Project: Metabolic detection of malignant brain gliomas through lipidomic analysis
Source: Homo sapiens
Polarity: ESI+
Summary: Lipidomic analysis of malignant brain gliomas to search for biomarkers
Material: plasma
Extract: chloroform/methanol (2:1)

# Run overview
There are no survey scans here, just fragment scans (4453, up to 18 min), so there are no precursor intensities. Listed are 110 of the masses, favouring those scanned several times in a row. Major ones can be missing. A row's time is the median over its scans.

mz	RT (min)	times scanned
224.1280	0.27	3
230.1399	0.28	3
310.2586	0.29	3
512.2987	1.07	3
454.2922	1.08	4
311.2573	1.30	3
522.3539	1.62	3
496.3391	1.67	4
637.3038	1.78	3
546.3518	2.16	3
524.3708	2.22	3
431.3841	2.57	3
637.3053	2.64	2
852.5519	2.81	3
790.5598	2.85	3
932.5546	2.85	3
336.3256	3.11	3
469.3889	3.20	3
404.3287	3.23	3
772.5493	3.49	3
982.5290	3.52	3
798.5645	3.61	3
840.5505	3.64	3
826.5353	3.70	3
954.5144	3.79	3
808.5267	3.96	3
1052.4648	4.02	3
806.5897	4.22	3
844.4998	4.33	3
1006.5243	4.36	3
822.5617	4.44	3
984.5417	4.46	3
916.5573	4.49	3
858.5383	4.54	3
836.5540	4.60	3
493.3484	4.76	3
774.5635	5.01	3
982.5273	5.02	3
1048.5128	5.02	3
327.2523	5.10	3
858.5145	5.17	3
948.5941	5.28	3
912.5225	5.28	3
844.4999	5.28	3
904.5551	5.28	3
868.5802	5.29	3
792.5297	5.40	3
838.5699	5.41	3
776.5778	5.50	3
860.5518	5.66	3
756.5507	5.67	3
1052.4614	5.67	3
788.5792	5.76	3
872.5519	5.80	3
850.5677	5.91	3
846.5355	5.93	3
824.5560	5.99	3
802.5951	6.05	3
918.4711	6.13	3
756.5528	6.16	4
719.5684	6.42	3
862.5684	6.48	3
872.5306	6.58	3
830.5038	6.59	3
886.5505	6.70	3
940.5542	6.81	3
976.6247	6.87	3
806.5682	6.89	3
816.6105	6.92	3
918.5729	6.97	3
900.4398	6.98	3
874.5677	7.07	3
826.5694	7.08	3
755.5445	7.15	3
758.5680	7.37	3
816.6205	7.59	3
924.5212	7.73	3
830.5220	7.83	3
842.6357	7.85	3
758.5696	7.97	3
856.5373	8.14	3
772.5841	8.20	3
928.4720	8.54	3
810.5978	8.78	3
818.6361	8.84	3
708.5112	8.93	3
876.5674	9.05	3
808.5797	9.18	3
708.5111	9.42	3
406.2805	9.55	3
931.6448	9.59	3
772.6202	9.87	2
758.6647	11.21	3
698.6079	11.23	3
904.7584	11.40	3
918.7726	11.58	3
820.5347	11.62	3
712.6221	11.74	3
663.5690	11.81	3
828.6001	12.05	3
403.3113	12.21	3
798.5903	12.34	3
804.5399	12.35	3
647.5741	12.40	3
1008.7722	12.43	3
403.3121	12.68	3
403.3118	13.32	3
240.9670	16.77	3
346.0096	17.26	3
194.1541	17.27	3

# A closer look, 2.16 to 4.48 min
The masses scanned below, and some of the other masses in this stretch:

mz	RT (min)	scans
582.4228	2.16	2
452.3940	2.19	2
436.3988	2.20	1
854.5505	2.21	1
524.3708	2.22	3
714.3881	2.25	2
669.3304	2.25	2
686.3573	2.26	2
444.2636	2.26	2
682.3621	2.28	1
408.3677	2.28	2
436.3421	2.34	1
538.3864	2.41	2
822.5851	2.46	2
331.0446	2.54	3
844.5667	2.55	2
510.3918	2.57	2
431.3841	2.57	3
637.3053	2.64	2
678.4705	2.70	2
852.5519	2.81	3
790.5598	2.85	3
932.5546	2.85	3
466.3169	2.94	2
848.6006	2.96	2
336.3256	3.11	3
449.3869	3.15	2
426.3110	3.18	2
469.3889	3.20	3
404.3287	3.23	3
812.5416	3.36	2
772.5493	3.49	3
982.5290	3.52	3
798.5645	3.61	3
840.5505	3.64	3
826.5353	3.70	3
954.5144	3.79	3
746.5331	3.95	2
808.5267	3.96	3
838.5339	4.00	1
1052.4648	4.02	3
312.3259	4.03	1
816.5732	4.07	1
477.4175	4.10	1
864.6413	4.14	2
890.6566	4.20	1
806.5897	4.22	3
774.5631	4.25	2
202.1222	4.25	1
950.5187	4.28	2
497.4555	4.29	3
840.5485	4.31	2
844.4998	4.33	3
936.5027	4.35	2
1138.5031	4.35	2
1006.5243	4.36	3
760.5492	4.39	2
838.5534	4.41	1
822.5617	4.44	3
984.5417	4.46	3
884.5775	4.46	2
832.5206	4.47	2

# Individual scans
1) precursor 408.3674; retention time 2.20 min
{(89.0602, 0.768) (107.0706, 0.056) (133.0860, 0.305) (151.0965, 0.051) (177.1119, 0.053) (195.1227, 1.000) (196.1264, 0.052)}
Tentatively 2-[2-[2-(2-tetradecoxyethoxy)ethoxy]ethoxy]ethanol, CCCCCCCCCCCCCCOCCOCCOCCOCCO or a related isomer (C22H46O5, [M+NH4]+). Estimated probability 0.64. Likely class: Organooxygen compounds.
Peaks: 195.1227 C8H19O5+ | 151.0965 C6H15O4+ | 107.0706 C4H11O3+

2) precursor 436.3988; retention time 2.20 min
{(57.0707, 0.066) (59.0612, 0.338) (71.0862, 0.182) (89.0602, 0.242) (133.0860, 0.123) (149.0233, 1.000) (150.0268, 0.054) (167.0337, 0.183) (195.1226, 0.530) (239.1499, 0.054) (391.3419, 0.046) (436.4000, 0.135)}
Best ion formula, uncertain: C24H54NO5+.

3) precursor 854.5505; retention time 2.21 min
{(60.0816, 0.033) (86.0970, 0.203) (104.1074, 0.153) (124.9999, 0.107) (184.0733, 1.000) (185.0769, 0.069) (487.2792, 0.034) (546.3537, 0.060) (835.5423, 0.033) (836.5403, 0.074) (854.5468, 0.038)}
A weak lead: PC 38:6;O3, C46H80NO11P, [M+H]+. Estimated probability 0.62.
Peaks: 854.5468 C46H81NO11P+ precursor | 836.5403 C46H79NO10P+ (loss of H2O) | 124.9999 C2H6O4P+ | 104.1074 C5H14NO+ | 86.0970 C5H12N+

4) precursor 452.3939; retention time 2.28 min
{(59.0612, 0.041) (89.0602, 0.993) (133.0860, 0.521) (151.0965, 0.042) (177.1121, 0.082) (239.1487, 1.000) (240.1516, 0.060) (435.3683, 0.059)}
[M+NH4]+ of C24H50O6; probably CCCCCCCCCCCCCCOCCOCCOCCOCCOCCO or a near isomer. Estimated probability 0.75. Likely class: Organooxygen compounds.
Peaks: 435.3683 C24H51O6+ (loss of NH3) | 239.1487 C10H23O6+ | 151.0965 C6H15O4+

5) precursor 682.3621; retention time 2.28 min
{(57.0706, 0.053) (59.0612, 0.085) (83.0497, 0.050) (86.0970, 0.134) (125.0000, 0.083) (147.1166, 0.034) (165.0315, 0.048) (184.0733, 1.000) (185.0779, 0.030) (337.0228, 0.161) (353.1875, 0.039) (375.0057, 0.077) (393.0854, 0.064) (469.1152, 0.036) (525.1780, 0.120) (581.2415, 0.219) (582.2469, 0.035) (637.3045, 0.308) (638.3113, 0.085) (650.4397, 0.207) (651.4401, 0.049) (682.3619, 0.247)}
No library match. Formula: undetermined. Precursor loses C2H7N to 637.3045. By mass alone: 86.0970 C5H12N+, 59.0612 C2H7N2+, 57.0706 C4H9+.

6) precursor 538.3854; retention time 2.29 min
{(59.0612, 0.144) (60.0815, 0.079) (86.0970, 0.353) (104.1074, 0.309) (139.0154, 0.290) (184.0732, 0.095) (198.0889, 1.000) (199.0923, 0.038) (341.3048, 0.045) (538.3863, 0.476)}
Ion C27H57NO7P+, likely [M+H]+ of C27H56NO7P; structure open. Estimated probability 0.86. Likely class: Glycerophospholipids.
Chance of each structure: CCCCCCCCCCCCCCCCOCC(COP(=O)(OC)OCC[N+](C)(C)C)OC(C)=O as [M]+: 0.12 | CCCCCCCCCCCCCCCCCC(=O)OCC(O)COP(=O)([O-])OCCC[N+](C)(C)C as [M+H]+: 0.05 | CCCCCCCCCCCCCCCCCC(=O)OCC(COP(=O)(O)OCC[N+](C)(C)C)OC as [M+H]+: 0.03 | something else: 0.80
Peaks: 538.3863 C27H57NO7P+ precursor | 341.3048 C21H41O3+ | 198.0889 C6H17NO4P+ | 139.0154 C3H8O4P+ | 104.1074 C5H14NO+ | 86.0970 C5H12N+ | 60.0815 C3H10N+

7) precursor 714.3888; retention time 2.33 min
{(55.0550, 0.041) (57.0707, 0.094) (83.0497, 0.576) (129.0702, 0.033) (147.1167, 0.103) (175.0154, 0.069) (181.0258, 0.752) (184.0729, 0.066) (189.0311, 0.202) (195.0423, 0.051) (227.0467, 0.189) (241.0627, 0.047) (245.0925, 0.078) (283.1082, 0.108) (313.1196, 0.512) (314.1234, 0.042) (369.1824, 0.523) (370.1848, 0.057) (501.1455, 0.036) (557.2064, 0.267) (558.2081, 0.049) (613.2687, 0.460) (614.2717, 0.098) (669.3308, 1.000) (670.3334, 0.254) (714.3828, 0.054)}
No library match. Formula: undetermined. Precursor loses C2H7N to 669.3308. By mass alone: 147.1167 C11H15+, 57.0707 C4H9+.

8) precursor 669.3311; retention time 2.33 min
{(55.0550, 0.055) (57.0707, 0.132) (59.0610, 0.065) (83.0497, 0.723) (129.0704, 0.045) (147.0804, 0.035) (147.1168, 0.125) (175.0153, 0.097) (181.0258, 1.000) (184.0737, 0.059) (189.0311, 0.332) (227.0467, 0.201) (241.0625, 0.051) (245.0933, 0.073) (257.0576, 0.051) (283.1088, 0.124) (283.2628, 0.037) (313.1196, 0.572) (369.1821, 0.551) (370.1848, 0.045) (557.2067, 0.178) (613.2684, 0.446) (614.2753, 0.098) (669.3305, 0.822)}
Ion C34H55O9P2+, likely [M+H]+ of C34H54O9P2; structure open. Estimated probability 0.84.
Chance of each structure for C34H54O9P2 [M+H]+: COP(=O)(OCC1(CO)COP(=O)(Oc2ccc(C(C)(C)C)cc2C(C)(C)C)OC1)Oc1ccc(C(C)(C)C)cc1C(C)(C)C (in silico): 0.19 | something else: 0.81
Peaks: 669.3305 C34H55O9P2+ precursor | 613.2684 C30H47O9P2+ (loss of C4H8) | 557.2067 C26H39O9P2+ | 369.1821 C19H30O5P+ | 313.1196 C15H22O5P+ | 283.1088 C14H20O4P+ | 257.0576 C11H14O5P+ | 245.0933 C11H18O4P+ | 241.0625 C11H14O4P+ | 227.0467 C10H12O4P+ | 189.0311 C7H10O4P+ | 181.0258 C5H10O5P+ | 175.0153 C6H8O4P+ | 147.1168 C11H15+ | 129.0704 C10H9+ | 83.0497 C5H7O+ | 57.0707 C4H9+ | 55.0550 C4H7+

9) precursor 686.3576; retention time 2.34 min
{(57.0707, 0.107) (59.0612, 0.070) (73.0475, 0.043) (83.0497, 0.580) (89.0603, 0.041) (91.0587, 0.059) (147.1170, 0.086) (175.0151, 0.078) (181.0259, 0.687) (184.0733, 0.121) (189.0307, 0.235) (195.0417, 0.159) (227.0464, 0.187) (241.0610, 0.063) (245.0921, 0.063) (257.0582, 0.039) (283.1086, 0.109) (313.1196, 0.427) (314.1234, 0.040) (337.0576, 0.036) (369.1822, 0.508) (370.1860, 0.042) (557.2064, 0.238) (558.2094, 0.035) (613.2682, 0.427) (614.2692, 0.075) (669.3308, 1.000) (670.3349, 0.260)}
Appears at about the same time as scan 8, and the two masses fit one molecule, C34H54O9P2, as [M+H]+ there and [M+NH4]+ here. So this ion is probably C34H58NO9P2+.
Peaks: 669.3308 C34H55O9P2+ (loss of NH3) | 613.2682 C30H47O9P2+ (loss of C4H11N) | 557.2064 C26H39O9P2+ | 369.1822 C19H30O5P+ | 313.1196 C15H22O5P+ | 283.1086 C14H20O4P+ | 227.0464 C10H12O4P+ | 195.0417 C6H12O5P+ | 189.0307 C7H10O4P+ | 181.0259 C5H10O5P+ | 175.0151 C6H8O4P+ | 147.1170 C11H15+ | 83.0497 C5H7O+ | 57.0707 C4H9+

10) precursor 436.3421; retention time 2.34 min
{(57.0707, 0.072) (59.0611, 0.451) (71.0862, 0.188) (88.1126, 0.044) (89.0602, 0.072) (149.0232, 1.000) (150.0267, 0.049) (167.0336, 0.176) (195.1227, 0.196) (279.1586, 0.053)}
Ion C26H46NO4+, likely [M+NH4]+ of C26H42O4; structure open. Estimated probability 0.86. Likely class: Benzene and substituted derivatives.
Peaks: 279.1586 C16H23O4+ | 167.0336 C8H7O4+ | 149.0232 C8H5O3+ | 71.0862 C5H11+ | 57.0707 C4H9+

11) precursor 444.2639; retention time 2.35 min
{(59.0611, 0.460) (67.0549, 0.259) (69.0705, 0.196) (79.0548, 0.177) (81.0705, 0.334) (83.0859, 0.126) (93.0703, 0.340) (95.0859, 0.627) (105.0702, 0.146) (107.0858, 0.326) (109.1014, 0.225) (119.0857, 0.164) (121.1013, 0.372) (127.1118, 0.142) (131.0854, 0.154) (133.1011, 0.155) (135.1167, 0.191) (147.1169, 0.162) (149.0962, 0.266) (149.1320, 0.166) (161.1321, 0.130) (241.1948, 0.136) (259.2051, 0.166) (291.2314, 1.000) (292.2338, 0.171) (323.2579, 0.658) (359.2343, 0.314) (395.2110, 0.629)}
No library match. Formula: undetermined. By mass alone: 147.1169 C11H15+, 135.1167 C10H15+, 133.1011 C10H13+, 131.0854 C10H11+, 121.1013 C9H13+, 119.0857 C9H11+, 109.1014 C8H13+, 107.0858 C8H11+, 105.0702 C8H9+, 95.0859 C7H11+, 93.0703 C7H9+, 83.0859 C6H11+, 81.0705 C6H9+, 79.0548 C6H7+, 69.0705 C5H9+, 67.0549 C5H7+, 59.0611 C2H7N2+.

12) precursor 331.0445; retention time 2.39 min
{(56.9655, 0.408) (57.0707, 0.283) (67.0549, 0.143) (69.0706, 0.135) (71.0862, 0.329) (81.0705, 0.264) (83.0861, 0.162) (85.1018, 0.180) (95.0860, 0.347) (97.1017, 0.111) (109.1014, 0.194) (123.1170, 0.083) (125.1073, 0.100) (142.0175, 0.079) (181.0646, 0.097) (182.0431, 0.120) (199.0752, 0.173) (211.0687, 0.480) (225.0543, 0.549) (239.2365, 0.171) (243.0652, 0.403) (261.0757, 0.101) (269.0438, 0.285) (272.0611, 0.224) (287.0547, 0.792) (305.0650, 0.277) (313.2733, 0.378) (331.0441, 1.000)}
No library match. Formula: undetermined. Precursor loses CO2 to 287.0547. By mass alone: 125.1073 C7H13N2+, 123.1170 C9H15+, 109.1014 C8H13+, 97.1017 C7H13+, 95.0860 C7H11+, 85.1018 C6H13+, 83.0861 C6H11+, 81.0705 C6H9+, 71.0862 C5H11+, 69.0706 C5H9+, 67.0549 C5H7+, 57.0707 C4H9+.

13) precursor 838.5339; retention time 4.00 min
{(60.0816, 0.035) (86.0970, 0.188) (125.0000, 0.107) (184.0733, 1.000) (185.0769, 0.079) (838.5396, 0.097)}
Best ion formula, uncertain: C44H82KNO9P+. This ion alone may not settle the call. Estimated probability 0.60.
Peaks: 838.5396 C44H82KNO9P+ precursor | 86.0970 C5H12N+

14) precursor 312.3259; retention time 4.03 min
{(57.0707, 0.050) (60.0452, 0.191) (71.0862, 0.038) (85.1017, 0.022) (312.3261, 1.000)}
Tentatively N-octadecylacetamide, CCCCCCCCCCCCCCCCCCNC(C)=O or a related isomer (C20H41NO, [M+H]+). Estimated probability 0.69.
Peaks: 312.3261 C20H42NO+ precursor | 85.1017 C6H13+ | 71.0862 C5H11+ | 60.0452 C2H6NO+ | 57.0707 C4H9+

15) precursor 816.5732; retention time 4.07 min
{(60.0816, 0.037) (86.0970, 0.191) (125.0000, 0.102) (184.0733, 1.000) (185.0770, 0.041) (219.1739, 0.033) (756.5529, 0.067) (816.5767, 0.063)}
Best ion formula, uncertain: C44H83NO10P+. Estimated probability 0.81. Likely class: Glycerophospholipids.
Peaks: 816.5767 C44H83NO10P+ precursor | 756.5529 C42H79NO8P+ (loss of C2H4O2) | 125.0000 C2H6O4P+ | 86.0970 C5H12N+

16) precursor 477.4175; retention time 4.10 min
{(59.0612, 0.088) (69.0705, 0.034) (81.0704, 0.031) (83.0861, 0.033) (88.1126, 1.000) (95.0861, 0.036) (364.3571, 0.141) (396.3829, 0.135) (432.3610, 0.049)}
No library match. Formula: undetermined. By mass alone: 88.1126 C5H14N+, 59.0612 C2H7N2+.

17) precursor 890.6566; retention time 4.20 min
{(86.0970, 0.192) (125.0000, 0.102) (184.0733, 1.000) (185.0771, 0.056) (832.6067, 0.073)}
A weak lead: PC 44:7, C52H90NO8P, [M+H]+. What was isolated is the M+2 isotope of that ion. Estimated probability 0.63.

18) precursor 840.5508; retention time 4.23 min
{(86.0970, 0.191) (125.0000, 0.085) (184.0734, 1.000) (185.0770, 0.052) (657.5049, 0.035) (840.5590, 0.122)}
Best ion formula, uncertain: C44H84KNO9P+. This ion alone may not settle the call. Estimated probability 0.76.
Peaks: 840.5590 C44H84KNO9P+ precursor | 86.0970 C5H12N+

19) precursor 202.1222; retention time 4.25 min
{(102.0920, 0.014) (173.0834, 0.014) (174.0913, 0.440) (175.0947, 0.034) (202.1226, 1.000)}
Tentatively 6-ethoxy-2,4-dimethylquinoline, CCOc1ccc2nc(C)cc(C)c2c1 (C13H15NO, [M+H]+). Estimated probability 0.67.
Chance of each structure for C13H15NO [M+H]+: 6-ethoxy-2,4-dimethylquinoline, CCOc1ccc2nc(C)cc(C)c2c1: 0.67 | something else: 0.33
Peaks: 202.1226 C13H16NO+ precursor | 174.0913 C11H12NO+ (loss of C2H4)

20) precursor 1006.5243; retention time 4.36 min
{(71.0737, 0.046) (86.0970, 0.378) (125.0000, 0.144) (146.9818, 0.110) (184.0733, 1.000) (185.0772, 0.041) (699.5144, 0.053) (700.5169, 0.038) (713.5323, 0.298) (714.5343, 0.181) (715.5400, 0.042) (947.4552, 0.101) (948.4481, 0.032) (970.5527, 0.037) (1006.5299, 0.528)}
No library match. Formula: undetermined. Precursor loses C3H9N to 947.4552. By mass alone: 86.0970 C5H12N+.

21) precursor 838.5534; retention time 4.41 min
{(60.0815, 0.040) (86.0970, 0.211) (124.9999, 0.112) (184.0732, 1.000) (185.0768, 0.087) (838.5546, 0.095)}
Best ion formula, uncertain: C44H82NNaO10P+. Estimated probability 0.78. Likely class: Glycerophospholipids. This ion alone may not settle the call.
Peaks: 838.5546 C44H82NNaO10P+ precursor | 86.0970 C5H12N+

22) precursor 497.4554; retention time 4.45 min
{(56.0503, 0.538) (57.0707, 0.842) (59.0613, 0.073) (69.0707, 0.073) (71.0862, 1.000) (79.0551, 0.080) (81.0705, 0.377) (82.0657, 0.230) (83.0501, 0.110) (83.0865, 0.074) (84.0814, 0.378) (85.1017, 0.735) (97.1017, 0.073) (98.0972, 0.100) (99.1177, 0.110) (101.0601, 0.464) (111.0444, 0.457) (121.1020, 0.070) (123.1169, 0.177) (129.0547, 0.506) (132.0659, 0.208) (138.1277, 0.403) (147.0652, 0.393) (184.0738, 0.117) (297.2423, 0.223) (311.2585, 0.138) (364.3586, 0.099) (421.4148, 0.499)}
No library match. Formula: undetermined. By mass alone: 138.1277 C9H16N+, 132.0659 C5H10NO3+, 123.1169 C9H15+, 121.1020 C9H13+, 99.1177 C7H15+, 98.0972 C6H12N+, 97.1017 C7H13+, 85.1017 C6H13+, 84.0814 C5H10N+, 83.0865 C6H11+, 83.0501 C5H7O+, 82.0657 C5H8N+, 81.0705 C6H9+, 79.0551 C6H7+, 71.0862 C5H11+, 69.0707 C5H9+, 59.0613 C2H7N2+, 57.0707 C4H9+, 56.0503 C3H6N+. Commonly read as 84.0814 (lysine or pipecolate immonium), though other structures fit.

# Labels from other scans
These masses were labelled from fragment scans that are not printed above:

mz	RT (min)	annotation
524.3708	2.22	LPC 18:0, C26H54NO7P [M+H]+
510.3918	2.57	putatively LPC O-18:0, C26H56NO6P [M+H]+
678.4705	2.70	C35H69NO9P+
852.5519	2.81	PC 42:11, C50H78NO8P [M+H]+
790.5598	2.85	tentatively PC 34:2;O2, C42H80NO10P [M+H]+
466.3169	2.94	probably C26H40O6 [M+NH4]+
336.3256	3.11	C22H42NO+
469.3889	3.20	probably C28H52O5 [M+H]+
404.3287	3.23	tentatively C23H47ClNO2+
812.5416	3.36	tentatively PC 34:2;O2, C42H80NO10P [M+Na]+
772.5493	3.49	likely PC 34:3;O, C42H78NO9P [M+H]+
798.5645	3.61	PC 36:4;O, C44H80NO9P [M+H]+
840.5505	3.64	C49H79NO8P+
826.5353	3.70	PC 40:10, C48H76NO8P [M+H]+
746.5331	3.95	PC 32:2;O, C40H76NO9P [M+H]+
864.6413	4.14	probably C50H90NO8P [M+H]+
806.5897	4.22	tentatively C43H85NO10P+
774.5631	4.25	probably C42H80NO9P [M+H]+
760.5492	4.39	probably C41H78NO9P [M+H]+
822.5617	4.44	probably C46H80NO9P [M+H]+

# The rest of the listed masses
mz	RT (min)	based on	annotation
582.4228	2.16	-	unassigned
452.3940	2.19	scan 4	likely CCCCCCCCCCCCCCOCCOCCOCCOCCOCCO or an isomer, C24H50O6 [M+NH4]+, usually a lab contaminant
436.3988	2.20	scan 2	tentatively C24H54NO5+
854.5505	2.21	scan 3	tentatively PC 38:6;O3, C46H80NO11P [M+H]+
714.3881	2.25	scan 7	unassigned
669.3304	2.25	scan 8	probably C34H54O9P2 [M+H]+
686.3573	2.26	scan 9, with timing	probably [M+NH4]+ of the molecule that gives 669.3304 (C34H54O9P2)
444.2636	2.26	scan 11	unassigned
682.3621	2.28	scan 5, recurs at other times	unassigned (perhaps background, or a peak's tail)
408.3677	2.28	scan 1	tentatively 2-[2-[2-(2-tetradecoxyethoxy)ethoxy]ethoxy]ethanol or an isomer, C22H46O5 [M+NH4]+, usually a lab contaminant
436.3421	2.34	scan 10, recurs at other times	probably C26H42O4 [M+NH4]+ (perhaps background, or a peak's tail)
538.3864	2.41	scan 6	probably C27H56NO7P [M+H]+
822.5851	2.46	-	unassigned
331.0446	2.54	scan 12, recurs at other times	unassigned (perhaps background, or a peak's tail)
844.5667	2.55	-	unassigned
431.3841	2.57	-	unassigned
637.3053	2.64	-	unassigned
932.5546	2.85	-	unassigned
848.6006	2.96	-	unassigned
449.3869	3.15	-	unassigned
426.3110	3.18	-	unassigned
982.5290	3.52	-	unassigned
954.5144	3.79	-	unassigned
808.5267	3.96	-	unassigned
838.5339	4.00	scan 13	tentatively C44H82KNO9P+
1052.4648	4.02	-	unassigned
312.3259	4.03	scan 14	tentatively N-octadecylacetamide or an isomer, C20H41NO [M+H]+
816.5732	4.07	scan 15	tentatively C44H83NO10P+
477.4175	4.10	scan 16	unassigned
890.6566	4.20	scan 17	perhaps an isotope peak of C52H91NO8P+
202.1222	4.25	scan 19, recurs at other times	tentatively 6-ethoxy-2,4-dimethylquinoline, C13H15NO [M+H]+ (perhaps background, or a peak's tail)
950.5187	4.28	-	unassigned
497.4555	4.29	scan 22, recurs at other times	unassigned (perhaps background, or a peak's tail)
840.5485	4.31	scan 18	tentatively C44H84KNO9P+
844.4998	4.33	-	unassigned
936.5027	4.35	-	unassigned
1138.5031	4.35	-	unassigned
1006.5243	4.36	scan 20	unassigned
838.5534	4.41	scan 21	tentatively C44H82NNaO10P+
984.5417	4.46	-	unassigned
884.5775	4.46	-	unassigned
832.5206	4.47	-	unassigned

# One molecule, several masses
- At 2.25 min, 2 masses probably come from one molecule, C34H54O9P2: 669.3304 [M+H]+ and 686.3573 [M+NH4]+.